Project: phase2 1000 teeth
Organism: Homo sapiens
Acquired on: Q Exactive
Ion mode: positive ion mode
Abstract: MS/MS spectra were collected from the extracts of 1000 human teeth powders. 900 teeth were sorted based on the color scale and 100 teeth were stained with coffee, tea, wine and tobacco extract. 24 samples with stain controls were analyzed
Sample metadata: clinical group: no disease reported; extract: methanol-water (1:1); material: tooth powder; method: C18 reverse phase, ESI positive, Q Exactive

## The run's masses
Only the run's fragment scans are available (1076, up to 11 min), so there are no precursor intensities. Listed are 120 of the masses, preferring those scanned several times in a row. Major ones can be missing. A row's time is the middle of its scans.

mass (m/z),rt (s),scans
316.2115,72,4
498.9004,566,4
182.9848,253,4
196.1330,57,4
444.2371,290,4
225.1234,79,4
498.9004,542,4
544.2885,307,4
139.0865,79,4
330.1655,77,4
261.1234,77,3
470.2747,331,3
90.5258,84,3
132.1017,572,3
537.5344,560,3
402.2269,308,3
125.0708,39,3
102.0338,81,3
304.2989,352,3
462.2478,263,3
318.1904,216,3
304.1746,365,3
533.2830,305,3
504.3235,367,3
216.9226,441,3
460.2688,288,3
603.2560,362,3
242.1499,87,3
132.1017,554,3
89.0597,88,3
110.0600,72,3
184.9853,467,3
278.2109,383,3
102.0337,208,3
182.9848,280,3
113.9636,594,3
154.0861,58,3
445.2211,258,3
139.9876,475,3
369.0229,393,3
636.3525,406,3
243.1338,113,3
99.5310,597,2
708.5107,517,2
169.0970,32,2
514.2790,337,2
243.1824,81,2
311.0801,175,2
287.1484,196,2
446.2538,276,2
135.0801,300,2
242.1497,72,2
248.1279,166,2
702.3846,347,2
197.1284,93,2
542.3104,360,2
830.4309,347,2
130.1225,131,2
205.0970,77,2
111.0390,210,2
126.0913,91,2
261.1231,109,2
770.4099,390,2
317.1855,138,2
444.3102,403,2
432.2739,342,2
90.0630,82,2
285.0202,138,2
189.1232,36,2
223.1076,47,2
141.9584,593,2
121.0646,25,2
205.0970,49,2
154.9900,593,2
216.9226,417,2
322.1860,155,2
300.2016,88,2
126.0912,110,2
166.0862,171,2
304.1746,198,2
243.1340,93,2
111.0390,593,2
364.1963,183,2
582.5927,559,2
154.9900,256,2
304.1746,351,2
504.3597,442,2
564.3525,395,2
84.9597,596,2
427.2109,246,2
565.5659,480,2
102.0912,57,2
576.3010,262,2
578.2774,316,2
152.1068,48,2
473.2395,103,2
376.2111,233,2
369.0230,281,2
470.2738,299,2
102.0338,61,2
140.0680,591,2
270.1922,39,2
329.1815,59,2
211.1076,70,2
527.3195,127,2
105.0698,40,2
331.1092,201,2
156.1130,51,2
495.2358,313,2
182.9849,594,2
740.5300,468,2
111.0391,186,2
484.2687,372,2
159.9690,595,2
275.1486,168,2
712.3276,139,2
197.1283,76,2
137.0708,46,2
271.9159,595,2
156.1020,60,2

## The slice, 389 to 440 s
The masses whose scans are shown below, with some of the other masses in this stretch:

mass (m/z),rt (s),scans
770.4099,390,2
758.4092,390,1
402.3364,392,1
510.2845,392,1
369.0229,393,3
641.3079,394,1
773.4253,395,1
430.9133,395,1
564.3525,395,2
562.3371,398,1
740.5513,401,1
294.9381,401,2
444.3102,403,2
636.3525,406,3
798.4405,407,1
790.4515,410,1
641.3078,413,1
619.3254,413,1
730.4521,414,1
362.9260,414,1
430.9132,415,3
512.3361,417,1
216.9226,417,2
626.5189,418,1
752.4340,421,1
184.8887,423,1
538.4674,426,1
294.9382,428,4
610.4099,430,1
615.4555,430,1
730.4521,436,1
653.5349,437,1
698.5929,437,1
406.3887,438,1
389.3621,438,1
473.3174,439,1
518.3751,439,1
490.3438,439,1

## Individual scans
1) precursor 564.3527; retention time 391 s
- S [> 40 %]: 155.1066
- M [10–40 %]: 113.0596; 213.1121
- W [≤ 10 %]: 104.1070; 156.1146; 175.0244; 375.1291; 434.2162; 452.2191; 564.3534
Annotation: Best ion formula, uncertain: C31H50NO8+. Confidence 0.87. Class: Benzene and substituted derivatives. This scan alone may not settle the call.
Peak formulas, by exact mass:
564.3534 C31H50NO8+ (precursor)
434.2162 C23H32NO7+ (C8H18O lost)
213.1121 C11H17O4+
155.1066 C9H15O2+
113.0596 C6H9O2+

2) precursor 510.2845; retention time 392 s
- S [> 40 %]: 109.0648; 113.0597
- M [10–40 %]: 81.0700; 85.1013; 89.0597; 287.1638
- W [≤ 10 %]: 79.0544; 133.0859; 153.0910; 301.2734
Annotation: Best ion formula, uncertain: C30H40NO6+. Confidence 0.51.
Peak formulas, by exact mass:
287.1638 C18H23O3+
153.0910 C9H13O2+
113.0597 C6H9O2+
109.0648 C7H9O+
85.1013 C6H13+
81.0700 C6H9+
79.0544 C6H7+

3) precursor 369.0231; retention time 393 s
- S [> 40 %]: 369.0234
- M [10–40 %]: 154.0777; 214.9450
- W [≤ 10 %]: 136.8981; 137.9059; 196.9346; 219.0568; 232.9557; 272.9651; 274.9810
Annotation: Reads as inorganic or metal-containing ion. Confidence 0.80.

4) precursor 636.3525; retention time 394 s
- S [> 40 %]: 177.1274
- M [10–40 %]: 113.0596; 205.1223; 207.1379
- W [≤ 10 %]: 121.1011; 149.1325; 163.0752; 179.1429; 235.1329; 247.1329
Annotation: Tentative formulas, best first: C37H50NO8+ 0.22.

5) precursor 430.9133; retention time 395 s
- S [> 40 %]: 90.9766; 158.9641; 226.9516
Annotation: Reads as salt cluster ion. Confidence 0.84.

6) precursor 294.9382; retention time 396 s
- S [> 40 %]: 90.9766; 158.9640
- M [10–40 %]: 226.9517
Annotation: Reads as salt cluster ion. Confidence 0.80.

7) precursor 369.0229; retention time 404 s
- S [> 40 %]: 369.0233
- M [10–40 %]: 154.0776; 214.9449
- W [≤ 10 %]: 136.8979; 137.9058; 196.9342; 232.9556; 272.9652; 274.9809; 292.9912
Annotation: Reads as inorganic or metal-containing ion. Confidence 0.80.

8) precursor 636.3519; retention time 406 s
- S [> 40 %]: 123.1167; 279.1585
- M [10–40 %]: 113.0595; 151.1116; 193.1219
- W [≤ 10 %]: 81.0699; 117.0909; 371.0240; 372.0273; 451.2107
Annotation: Best ion formula, uncertain: C35H51NNaO8+. This ion alone may not settle the call. Confidence 0.55.
Peak formulas, by exact mass:
279.1585 C16H23O4+
193.1219 C12H17O2+
151.1116 C10H15O+
123.1167 C9H15+
117.0909 C6H13O2+
113.0595 C6H9O2+
81.0699 C6H9+

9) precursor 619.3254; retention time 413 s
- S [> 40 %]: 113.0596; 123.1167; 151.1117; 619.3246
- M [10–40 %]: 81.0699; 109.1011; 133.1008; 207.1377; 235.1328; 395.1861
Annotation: Best ion formula, uncertain: C37H47O8+. Confidence 0.85.
Peak formulas, by exact mass:
619.3246 C37H47O8+ (precursor)
395.1861 C24H27O5+
235.1328 C14H19O3+
207.1377 C13H19O2+
151.1117 C10H15O+
133.1008 C10H13+
123.1167 C9H15+
113.0596 C6H9O2+
109.1011 C8H13+
81.0699 C6H9+

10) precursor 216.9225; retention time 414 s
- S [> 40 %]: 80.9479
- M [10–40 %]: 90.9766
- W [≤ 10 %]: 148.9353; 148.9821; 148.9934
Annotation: Probably not a sample metabolite as such: salt cluster ion, C2H2O4ClNa4+. Confidence 0.97.

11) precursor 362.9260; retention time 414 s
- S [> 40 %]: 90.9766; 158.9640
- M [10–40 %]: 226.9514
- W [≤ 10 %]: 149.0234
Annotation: Reads as salt cluster ion. Confidence 0.94.

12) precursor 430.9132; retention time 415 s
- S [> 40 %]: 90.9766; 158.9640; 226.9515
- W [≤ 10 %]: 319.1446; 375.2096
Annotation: Reads as salt cluster ion. Confidence 0.84.

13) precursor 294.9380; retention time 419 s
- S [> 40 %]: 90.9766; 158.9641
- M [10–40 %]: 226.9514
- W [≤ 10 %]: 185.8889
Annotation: Reads as salt cluster ion. Confidence 0.80.

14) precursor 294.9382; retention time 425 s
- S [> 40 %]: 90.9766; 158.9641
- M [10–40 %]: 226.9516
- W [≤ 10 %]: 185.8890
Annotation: Reads as salt cluster ion. Confidence 0.80.

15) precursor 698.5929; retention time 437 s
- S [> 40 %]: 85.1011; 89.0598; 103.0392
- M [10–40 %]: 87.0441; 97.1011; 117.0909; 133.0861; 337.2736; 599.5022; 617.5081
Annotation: Small ions: 133.0861 C6H13O3+, 103.0392 C4H7O3+, 97.1011 C7H13+, 89.0598 C4H9O2+, 87.0441 C4H7O2+, 85.1011 C6H13+. Possible markers: 133.0861 (polyethylene glycol unit), 89.0598 (polyethylene glycol unit).

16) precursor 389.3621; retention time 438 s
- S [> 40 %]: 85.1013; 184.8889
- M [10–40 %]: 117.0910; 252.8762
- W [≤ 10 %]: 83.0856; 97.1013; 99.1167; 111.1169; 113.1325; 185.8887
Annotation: Ion C23H49O4+, likely [M+H]+ of C23H48O4; structure open. Confidence 0.86.
Possible structures for C23H48O4 [M+H]+ (probability):
CCCCCCCCCCCCCCOCC(C)OCC(C)OCC(C)O, p=0.06
2-[2-(2-heptadecoxyethoxy)ethoxy]ethanol, CCCCCCCCCCCCCCCCCOCCOCCOCCO, p=0.04
not listed, p=0.90
Peak formulas, by exact mass:
117.0910 C6H13O2+
99.1167 C7H15+
97.1013 C7H13+
85.1013 C6H13+
83.0856 C6H11+

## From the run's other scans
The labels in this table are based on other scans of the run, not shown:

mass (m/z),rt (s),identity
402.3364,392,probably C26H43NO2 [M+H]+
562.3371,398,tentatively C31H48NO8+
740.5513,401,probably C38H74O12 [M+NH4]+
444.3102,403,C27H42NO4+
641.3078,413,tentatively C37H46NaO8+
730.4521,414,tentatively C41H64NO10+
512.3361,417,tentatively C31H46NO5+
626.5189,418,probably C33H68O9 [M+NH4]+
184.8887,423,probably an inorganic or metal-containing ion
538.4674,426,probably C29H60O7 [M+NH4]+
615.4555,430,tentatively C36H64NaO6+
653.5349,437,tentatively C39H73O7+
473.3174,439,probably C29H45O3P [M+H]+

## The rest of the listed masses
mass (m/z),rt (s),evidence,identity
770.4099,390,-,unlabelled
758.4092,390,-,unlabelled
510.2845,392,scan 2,tentatively C30H40NO6+
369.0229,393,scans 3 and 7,probably an inorganic or metal-containing ion
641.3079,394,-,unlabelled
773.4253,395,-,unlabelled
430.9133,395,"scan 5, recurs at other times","probably a salt cluster ion (perhaps background, or a peak's tail)"
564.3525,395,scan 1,tentatively C31H50NO8+
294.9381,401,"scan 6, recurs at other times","probably a salt cluster ion (perhaps background, or a peak's tail)"
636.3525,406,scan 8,tentatively C35H51NNaO8+
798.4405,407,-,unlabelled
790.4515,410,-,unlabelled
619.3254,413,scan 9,tentatively C37H47O8+
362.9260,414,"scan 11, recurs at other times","probably a salt cluster ion (perhaps background, or a peak's tail)"
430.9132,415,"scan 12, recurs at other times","probably a salt cluster ion (perhaps background, or a peak's tail)"
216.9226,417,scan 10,probably a salt cluster ion
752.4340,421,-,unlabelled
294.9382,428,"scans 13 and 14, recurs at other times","probably a salt cluster ion (perhaps background, or a peak's tail)"
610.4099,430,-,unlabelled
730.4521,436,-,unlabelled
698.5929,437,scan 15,unlabelled
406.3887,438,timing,probably [M+NH4]+ of the molecule that gives 389.3621 (C23H48O4)
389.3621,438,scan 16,probably C23H48O4 [M+H]+
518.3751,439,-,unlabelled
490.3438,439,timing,probably [M+NH4]+ of the molecule that gives 473.3174 (C29H45O3P)

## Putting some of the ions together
- At 438 s, 2 masses probably come from one molecule, C23H48O4: 389.3621 [M+H]+ and 406.3887 [M+NH4]+.
- At 439 s, 2 masses probably come from one molecule, C29H45O3P: 473.3174 [M+H]+ and 490.3438 [M+NH4]+.